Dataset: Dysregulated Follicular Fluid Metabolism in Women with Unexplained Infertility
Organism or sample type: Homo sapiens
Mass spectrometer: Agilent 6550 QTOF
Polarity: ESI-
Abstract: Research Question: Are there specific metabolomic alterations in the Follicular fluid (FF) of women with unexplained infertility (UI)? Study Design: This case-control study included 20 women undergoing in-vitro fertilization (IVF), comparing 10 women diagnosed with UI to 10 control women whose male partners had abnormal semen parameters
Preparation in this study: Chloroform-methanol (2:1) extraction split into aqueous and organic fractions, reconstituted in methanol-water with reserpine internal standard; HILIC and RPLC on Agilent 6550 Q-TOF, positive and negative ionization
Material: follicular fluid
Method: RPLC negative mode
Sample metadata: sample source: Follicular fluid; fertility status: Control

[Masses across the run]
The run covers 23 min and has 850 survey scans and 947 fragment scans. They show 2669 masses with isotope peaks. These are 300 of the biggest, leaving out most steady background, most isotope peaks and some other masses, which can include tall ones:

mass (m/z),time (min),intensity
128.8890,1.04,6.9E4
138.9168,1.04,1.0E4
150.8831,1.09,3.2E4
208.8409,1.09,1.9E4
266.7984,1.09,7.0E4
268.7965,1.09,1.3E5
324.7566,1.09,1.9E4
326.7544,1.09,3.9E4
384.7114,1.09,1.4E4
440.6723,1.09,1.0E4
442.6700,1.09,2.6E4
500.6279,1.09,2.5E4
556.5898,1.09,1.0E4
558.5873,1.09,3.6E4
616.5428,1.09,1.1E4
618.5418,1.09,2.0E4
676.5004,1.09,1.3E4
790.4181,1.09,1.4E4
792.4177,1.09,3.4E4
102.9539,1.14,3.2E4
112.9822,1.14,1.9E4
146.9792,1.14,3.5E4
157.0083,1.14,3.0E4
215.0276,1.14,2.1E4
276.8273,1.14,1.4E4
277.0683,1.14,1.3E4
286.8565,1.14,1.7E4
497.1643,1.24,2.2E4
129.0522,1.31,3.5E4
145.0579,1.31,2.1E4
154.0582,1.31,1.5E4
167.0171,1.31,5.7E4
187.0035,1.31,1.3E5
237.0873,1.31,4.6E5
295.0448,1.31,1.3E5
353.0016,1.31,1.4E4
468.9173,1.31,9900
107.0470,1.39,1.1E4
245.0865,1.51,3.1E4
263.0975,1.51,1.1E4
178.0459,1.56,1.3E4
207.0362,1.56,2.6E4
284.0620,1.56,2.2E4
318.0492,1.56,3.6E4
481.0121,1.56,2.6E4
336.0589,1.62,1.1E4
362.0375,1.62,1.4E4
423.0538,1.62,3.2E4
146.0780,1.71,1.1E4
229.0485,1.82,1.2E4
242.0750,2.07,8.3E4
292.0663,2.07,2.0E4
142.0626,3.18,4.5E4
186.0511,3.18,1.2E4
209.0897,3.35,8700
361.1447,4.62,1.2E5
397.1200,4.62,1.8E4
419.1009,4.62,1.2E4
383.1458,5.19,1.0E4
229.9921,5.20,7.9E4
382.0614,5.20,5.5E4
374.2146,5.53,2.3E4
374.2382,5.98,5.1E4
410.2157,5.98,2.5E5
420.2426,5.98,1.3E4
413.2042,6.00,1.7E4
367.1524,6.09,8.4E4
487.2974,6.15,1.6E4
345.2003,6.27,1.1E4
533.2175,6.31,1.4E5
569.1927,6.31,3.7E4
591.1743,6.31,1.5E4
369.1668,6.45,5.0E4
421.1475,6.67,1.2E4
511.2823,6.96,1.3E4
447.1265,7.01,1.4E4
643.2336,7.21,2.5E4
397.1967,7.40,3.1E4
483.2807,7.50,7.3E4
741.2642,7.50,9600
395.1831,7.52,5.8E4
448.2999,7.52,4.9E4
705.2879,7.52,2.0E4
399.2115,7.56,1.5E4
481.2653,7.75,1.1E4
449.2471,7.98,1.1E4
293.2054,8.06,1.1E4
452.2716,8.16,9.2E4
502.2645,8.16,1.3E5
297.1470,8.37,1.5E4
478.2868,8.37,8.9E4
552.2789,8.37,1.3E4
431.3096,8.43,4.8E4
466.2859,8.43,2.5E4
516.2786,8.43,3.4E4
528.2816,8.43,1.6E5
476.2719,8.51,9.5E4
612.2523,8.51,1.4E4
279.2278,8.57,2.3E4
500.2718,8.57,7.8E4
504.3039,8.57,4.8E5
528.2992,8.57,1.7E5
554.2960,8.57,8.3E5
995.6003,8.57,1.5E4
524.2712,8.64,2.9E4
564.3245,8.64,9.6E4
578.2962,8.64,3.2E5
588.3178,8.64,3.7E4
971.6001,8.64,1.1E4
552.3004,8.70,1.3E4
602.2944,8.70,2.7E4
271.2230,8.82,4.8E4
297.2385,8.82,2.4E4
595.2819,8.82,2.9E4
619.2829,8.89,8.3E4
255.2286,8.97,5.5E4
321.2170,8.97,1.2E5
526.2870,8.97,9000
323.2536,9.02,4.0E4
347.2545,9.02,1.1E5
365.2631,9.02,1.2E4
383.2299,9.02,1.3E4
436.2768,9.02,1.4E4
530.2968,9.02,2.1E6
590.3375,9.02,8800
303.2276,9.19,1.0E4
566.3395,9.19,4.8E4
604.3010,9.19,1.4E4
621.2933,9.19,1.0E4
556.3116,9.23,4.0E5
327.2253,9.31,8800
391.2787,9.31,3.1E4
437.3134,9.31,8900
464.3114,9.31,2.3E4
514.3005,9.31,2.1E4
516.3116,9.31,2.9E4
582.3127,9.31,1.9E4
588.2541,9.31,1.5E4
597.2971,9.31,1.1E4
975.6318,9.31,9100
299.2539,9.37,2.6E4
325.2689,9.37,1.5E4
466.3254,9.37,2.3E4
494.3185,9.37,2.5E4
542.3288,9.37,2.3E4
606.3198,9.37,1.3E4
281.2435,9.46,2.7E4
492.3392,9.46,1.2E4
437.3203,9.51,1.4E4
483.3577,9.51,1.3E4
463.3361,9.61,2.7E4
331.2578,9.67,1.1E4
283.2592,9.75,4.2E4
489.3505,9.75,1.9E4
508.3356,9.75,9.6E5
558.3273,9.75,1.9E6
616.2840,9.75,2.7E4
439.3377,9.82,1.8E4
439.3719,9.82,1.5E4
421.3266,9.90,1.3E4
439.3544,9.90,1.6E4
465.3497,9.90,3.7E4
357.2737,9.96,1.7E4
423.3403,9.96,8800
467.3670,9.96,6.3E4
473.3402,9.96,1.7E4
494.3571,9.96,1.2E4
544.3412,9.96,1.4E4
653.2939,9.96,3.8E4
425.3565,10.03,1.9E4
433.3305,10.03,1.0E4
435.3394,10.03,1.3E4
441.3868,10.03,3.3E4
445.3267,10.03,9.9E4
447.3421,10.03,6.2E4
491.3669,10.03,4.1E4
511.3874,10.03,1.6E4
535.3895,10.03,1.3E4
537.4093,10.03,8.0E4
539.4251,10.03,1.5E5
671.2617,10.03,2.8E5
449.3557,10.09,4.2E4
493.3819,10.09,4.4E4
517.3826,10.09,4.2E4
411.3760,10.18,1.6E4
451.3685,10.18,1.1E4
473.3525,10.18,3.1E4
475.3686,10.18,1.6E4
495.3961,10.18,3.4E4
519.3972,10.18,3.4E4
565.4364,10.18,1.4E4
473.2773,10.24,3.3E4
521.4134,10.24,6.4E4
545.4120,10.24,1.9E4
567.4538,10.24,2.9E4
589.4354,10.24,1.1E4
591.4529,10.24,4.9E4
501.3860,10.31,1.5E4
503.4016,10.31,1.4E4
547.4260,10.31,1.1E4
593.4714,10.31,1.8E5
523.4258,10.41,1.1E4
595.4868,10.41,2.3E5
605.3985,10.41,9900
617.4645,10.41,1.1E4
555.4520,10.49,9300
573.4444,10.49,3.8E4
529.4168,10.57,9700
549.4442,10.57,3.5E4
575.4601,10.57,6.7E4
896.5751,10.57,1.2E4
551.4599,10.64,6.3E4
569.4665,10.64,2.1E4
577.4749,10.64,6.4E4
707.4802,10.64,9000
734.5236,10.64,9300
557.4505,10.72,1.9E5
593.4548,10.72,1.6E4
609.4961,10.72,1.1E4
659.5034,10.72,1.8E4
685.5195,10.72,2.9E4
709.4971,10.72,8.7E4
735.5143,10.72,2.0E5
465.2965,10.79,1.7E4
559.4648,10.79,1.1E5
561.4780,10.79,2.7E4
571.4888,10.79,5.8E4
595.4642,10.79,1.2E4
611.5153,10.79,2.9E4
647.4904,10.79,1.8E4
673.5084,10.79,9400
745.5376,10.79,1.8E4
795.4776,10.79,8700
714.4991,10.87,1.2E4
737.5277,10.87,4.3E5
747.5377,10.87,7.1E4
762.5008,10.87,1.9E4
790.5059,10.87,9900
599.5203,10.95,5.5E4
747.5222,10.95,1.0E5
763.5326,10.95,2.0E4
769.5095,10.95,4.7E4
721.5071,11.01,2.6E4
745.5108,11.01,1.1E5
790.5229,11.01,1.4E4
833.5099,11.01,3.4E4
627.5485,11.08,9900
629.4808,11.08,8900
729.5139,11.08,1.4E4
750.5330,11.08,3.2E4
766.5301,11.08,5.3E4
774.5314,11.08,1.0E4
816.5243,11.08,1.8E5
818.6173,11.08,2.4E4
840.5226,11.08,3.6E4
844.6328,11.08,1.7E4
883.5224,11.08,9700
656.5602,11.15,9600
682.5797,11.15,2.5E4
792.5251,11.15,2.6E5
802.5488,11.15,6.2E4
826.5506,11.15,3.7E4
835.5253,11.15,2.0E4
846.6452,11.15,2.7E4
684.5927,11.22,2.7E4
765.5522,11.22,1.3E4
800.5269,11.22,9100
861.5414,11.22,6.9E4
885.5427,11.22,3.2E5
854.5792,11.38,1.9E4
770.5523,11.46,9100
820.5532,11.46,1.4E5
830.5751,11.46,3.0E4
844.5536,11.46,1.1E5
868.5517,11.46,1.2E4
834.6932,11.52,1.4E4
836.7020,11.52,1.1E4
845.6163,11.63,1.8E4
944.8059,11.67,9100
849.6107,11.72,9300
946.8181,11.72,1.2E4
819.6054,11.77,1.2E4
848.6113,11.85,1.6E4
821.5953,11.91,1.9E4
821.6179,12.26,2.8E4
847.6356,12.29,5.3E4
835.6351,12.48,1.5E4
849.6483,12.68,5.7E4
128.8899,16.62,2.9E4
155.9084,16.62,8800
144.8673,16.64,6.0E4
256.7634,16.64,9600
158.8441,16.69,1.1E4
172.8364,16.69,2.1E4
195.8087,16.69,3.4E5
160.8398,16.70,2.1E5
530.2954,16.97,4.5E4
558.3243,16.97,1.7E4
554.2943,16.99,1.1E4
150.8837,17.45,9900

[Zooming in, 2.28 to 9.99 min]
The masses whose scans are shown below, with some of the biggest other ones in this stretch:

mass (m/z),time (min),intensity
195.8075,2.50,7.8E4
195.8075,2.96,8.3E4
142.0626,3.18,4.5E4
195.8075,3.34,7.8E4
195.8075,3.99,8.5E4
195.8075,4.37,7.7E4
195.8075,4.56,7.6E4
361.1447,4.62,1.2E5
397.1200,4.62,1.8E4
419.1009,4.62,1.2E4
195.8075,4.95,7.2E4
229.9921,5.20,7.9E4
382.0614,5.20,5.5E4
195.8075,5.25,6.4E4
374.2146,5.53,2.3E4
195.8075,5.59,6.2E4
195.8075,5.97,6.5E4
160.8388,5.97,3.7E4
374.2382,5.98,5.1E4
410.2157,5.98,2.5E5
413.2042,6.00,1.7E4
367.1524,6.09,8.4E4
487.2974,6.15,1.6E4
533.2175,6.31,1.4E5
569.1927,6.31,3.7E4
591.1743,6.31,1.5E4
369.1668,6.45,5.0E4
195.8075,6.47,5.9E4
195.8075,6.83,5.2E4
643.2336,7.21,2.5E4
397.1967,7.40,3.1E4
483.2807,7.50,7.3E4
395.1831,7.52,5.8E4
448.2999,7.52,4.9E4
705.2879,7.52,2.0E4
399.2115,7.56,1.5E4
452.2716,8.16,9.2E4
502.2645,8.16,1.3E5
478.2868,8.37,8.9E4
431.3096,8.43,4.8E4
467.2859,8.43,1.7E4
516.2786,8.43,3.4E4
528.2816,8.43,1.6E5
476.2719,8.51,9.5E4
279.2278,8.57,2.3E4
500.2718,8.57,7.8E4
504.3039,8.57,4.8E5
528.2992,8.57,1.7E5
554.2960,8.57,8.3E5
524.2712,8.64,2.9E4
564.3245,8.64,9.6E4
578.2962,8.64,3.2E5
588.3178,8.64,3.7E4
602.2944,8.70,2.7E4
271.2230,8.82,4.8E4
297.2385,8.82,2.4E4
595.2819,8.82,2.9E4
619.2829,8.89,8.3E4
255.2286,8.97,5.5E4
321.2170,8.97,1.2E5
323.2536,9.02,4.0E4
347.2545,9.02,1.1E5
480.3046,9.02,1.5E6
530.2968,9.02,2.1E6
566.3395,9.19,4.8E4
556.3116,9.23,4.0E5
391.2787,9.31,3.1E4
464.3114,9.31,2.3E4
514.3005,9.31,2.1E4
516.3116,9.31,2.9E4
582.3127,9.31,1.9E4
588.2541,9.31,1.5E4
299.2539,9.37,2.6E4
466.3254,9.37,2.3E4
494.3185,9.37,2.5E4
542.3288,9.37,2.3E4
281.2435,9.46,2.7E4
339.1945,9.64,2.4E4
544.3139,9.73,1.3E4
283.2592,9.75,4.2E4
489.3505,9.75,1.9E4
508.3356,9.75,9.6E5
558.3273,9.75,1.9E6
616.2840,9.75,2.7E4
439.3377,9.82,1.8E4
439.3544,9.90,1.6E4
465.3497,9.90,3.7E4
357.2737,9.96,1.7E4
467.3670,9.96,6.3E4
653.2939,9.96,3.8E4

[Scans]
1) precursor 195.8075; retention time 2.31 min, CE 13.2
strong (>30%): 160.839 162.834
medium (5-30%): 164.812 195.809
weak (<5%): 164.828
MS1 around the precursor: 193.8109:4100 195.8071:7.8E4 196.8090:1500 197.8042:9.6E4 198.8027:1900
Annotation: Reads as inorganic or metal-containing ion. Confidence 0.80.

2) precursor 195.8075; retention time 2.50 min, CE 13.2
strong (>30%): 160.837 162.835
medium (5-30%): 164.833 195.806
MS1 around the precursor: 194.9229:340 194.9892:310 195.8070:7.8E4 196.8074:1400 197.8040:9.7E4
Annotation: Reads as inorganic or metal-containing ion. Confidence 0.80.

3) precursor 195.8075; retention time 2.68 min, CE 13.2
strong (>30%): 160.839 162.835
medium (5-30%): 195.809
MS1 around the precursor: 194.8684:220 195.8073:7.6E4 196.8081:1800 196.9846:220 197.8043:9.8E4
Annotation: Reads as inorganic or metal-containing ion. Confidence 0.80.

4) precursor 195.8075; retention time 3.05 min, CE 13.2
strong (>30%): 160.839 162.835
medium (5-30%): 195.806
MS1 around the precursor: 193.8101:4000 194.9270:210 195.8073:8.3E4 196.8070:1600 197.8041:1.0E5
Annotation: Reads as inorganic or metal-containing ion. Confidence 0.80.

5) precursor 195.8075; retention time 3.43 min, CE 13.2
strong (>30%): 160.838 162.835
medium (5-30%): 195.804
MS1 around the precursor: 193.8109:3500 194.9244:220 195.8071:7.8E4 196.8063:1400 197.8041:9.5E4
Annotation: Reads as inorganic or metal-containing ion. Confidence 0.80.

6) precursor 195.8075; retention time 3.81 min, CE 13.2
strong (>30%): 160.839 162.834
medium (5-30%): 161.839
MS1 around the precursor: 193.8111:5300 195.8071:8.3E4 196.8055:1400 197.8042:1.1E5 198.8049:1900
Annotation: Reads as inorganic or metal-containing ion. Confidence 0.80.

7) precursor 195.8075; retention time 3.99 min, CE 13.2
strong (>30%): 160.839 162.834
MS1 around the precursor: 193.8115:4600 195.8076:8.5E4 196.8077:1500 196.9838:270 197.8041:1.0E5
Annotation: Reads as inorganic or metal-containing ion. Confidence 0.80.

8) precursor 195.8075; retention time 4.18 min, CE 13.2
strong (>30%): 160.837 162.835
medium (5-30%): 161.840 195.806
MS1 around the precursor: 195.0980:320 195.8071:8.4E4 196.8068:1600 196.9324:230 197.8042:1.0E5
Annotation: Reads as inorganic or metal-containing ion. Confidence 0.80.

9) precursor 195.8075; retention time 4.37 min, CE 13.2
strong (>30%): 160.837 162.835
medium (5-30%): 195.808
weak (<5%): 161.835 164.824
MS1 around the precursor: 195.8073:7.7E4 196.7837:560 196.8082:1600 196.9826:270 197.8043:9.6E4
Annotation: Reads as inorganic or metal-containing ion. Confidence 0.80.

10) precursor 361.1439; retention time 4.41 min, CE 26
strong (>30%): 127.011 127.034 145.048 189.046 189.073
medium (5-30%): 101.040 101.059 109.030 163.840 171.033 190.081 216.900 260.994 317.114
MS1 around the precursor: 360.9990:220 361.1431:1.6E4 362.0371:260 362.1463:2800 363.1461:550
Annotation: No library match. No formula scored well.

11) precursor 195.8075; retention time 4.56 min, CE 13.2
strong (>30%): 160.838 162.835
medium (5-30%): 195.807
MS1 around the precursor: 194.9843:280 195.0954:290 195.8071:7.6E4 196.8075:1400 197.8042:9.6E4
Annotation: Reads as inorganic or metal-containing ion. Confidence 0.80.

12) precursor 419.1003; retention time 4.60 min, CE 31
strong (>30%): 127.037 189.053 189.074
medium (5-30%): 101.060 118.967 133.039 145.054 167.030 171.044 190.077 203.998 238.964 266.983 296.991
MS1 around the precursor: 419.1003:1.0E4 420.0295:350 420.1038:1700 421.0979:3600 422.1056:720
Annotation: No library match. Ranked ion formulas (unconfirmed): C18H19N4O6S- 0.34.

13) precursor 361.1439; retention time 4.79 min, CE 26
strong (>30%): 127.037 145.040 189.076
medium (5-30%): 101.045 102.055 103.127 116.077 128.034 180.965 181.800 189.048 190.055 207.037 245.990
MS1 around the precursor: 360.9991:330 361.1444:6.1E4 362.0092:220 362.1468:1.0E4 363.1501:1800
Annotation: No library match. No formula scored well.

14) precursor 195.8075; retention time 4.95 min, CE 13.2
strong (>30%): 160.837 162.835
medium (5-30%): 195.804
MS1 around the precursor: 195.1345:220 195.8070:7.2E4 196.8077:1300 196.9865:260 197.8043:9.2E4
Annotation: Reads as inorganic or metal-containing ion. Confidence 0.80.

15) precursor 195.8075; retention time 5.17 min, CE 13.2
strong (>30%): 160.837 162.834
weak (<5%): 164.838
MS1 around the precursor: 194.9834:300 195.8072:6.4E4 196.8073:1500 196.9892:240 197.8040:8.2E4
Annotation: Reads as inorganic or metal-containing ion. Confidence 0.80.

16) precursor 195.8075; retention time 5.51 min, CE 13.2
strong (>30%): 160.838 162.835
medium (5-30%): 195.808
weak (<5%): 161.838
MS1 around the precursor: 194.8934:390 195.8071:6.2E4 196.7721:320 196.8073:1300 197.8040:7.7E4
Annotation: Reads as inorganic or metal-containing ion. Confidence 0.80.

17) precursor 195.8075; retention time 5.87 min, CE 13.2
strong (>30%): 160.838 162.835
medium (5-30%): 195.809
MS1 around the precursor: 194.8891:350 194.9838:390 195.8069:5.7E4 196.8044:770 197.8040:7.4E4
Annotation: Reads as inorganic or metal-containing ion. Confidence 0.80.

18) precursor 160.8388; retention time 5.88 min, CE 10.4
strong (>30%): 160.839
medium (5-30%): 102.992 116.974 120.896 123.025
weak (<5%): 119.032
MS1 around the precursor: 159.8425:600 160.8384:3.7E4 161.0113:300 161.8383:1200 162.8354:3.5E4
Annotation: Reads as inorganic or metal-containing ion. A better scan would help confirm this. Confidence 0.70.

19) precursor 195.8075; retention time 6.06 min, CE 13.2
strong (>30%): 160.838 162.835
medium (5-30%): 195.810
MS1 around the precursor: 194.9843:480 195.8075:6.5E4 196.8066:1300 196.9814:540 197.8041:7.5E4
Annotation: Reads as inorganic or metal-containing ion. Confidence 0.80.

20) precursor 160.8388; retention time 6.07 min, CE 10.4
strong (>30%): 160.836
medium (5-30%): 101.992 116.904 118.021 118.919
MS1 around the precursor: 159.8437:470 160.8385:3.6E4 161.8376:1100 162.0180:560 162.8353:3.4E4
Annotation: Reads as inorganic or metal-containing ion. A better scan would help confirm this. Confidence 0.75.

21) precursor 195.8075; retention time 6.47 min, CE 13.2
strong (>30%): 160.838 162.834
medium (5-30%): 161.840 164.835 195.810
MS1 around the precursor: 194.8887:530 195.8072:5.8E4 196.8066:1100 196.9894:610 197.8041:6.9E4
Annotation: Reads as inorganic or metal-containing ion. Confidence 0.80.

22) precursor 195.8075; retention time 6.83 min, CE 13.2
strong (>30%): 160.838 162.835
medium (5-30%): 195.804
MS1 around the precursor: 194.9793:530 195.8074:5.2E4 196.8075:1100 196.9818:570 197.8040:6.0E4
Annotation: Reads as inorganic or metal-containing ion. Confidence 0.80.

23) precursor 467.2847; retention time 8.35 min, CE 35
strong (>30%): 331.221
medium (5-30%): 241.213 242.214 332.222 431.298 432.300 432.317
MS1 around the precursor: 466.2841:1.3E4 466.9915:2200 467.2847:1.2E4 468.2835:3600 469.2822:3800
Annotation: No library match. Ranked ion formulas (unconfirmed): C23H39N4O6- 0.08.

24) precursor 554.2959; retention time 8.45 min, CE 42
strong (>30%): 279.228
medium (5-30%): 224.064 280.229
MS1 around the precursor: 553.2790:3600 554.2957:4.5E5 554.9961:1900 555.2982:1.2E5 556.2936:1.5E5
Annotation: Tentative composition C26H50ClNO7P-. A better scan would help confirm this. Some main peaks are unassigned, so the spectrum may be mixed.

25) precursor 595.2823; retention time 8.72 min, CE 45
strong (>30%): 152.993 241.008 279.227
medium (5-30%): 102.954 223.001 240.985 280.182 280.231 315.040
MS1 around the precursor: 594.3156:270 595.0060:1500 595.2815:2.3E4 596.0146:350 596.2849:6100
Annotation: The ion is C27H48O12P-.

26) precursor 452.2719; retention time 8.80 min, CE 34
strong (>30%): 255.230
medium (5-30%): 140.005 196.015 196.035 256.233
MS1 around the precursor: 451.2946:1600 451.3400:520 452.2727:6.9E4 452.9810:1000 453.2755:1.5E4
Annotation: The ion is C21H43NO7P-. Confidence 0.95. Likely class: Glycerophospholipids. A better scan would help confirm this.
Peaks:
  196.015: C8H7NO3P-
  255.230: C16H31O2-

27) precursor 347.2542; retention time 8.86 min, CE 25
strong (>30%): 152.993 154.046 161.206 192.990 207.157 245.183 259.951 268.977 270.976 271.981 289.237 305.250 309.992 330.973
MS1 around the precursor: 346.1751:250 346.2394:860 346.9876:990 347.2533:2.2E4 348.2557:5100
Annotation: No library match. No formula scored well.

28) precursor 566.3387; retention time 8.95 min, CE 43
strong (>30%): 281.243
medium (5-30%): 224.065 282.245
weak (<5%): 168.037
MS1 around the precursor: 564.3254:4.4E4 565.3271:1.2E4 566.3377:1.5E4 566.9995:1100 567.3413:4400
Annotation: Tentative composition C27H53NO9P-. A better scan would help confirm this. Some main peaks are unassigned, so the spectrum may be mixed.

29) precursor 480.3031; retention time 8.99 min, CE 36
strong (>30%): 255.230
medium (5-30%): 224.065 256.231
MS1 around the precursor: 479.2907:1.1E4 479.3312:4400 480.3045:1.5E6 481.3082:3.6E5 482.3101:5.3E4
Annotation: C23H47NO7P-; most likely C23H48NO7P as [M-H]-. No structure assigned. Confidence 0.83. Likely class: Glycerophospholipids.
Peaks:
  255.230: C16H31O2-
Structure candidates for C23H48NO7P [M-H]-, most likely first:
  CCCCCCCCCCCCCCCC(=O)OCC(O)COP(=O)(O)OCCN(C)C, p=26%
  CCCCCCCCCCCCCCCC(=O)OC(COCC)COP(=O)(O)OCCN, p=5%
  none of these, p=69%

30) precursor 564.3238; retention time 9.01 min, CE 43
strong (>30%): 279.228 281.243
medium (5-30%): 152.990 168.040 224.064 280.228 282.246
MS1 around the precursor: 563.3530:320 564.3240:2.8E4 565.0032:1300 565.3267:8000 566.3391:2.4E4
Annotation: The ion is C27H51NO9P-. A better scan would help confirm this.

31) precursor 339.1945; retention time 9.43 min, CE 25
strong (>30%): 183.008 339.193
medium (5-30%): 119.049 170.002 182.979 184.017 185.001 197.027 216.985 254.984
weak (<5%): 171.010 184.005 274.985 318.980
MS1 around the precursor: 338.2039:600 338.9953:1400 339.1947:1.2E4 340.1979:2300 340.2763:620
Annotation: Tentative composition C22H27O3-.

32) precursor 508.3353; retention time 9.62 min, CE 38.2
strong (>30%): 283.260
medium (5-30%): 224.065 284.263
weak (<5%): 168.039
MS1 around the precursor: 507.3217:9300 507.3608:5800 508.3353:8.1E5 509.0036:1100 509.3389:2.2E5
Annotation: The ion is C25H51NO7P-. This ion alone may not settle the call.

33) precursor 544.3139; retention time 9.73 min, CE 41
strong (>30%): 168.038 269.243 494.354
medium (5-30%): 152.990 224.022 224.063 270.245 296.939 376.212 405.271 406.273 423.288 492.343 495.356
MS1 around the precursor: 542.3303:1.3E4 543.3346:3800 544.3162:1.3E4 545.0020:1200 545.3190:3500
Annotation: Tentative composition C25H52ClNO7P-. This ion alone may not settle the call.

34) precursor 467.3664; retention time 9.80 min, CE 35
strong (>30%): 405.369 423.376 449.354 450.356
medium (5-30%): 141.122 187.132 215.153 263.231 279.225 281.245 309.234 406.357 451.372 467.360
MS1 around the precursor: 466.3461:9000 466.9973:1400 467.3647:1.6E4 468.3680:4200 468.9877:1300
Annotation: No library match. No formula scored well. Neutral losses: H2O to 449.354, CO2 to 423.376.

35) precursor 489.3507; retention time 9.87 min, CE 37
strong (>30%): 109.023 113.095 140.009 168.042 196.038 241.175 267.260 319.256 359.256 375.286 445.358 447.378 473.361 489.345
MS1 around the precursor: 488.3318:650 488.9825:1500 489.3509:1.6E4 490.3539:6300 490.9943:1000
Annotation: Tentative composition C28H50NaO5-. This ion alone may not settle the call.

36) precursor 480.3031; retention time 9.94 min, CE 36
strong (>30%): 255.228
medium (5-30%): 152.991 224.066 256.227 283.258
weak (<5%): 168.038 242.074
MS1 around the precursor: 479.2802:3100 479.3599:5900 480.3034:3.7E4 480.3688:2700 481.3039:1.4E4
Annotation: Tentative composition C23H47NO7P-. Some main peaks are unassigned, so the spectrum may be mixed.

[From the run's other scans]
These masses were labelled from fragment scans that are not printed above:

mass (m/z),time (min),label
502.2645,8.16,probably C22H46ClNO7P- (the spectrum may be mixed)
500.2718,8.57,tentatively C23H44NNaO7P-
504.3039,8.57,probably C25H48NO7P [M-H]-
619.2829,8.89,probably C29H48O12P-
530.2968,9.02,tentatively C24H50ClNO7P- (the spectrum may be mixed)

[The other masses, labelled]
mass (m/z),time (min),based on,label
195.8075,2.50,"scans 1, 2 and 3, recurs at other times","probably an inorganic or metal-containing ion (perhaps background, or a peak's tail)"
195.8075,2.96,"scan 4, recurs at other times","probably an inorganic or metal-containing ion (perhaps background, or a peak's tail)"
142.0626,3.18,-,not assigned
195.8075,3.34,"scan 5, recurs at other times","probably an inorganic or metal-containing ion (perhaps background, or a peak's tail)"
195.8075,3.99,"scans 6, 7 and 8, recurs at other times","probably an inorganic or metal-containing ion (perhaps background, or a peak's tail)"
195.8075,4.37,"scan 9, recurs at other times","probably an inorganic or metal-containing ion (perhaps background, or a peak's tail)"
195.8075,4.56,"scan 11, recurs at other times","probably an inorganic or metal-containing ion (perhaps background, or a peak's tail)"
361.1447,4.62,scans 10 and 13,not assigned
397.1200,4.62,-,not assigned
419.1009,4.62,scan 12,not assigned
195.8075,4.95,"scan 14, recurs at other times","probably an inorganic or metal-containing ion (perhaps background, or a peak's tail)"
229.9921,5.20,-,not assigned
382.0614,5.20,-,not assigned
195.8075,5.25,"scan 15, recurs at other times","probably an inorganic or metal-containing ion (perhaps background, or a peak's tail)"
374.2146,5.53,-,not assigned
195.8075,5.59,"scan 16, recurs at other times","probably an inorganic or metal-containing ion (perhaps background, or a peak's tail)"
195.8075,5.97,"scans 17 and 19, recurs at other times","probably an inorganic or metal-containing ion (perhaps background, or a peak's tail)"
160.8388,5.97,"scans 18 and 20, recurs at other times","probably an inorganic or metal-containing ion (perhaps background, or a peak's tail)"
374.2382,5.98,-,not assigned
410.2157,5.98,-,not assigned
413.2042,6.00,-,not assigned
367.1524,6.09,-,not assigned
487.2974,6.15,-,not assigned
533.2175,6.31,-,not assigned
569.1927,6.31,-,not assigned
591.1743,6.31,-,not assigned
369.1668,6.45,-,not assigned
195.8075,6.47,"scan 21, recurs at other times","probably an inorganic or metal-containing ion (perhaps background, or a peak's tail)"
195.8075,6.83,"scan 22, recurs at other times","probably an inorganic or metal-containing ion (perhaps background, or a peak's tail)"
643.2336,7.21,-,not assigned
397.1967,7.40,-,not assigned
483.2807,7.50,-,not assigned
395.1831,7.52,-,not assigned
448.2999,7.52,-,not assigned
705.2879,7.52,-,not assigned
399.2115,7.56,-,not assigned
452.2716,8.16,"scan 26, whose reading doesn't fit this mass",not assigned
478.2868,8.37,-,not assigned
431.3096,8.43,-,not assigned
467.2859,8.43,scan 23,not assigned
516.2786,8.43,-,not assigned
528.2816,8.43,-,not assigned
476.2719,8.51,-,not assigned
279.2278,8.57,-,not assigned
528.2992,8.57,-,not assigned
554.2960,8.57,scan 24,tentatively C26H50ClNO7P- (the spectrum may be mixed)
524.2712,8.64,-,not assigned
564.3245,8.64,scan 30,probably C27H51NO9P-
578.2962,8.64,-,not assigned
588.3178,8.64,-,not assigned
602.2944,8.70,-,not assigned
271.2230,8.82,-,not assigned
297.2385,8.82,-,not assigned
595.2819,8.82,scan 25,probably C27H48O12P-
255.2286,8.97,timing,probably an in-source fragment of the molecule that gives 480.3046 (C23H48NO7P)
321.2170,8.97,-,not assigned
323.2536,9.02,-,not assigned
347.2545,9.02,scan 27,not assigned
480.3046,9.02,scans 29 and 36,probably C23H48NO7P [M-H]-
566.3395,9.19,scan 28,tentatively C27H53NO9P- (the spectrum may be mixed)
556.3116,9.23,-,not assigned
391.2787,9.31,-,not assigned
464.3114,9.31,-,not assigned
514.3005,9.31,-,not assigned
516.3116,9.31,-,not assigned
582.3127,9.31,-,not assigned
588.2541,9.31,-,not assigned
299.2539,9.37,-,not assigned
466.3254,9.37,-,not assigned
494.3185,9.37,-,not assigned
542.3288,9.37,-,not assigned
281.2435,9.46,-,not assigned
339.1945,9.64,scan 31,tentatively C22H27O3-
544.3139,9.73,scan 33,tentatively C25H52ClNO7P-
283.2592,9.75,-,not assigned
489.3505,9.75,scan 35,tentatively C28H50NaO5-
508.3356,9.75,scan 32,probably C25H51NO7P-
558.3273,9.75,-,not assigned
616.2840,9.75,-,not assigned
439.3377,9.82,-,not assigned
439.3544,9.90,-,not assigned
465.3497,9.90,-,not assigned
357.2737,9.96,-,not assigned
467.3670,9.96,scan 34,not assigned
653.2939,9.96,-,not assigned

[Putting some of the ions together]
- At 9.02 min, 2 masses probably come from one molecule, C23H48NO7P: 480.3046 [M-H]- and 255.2286 fragment.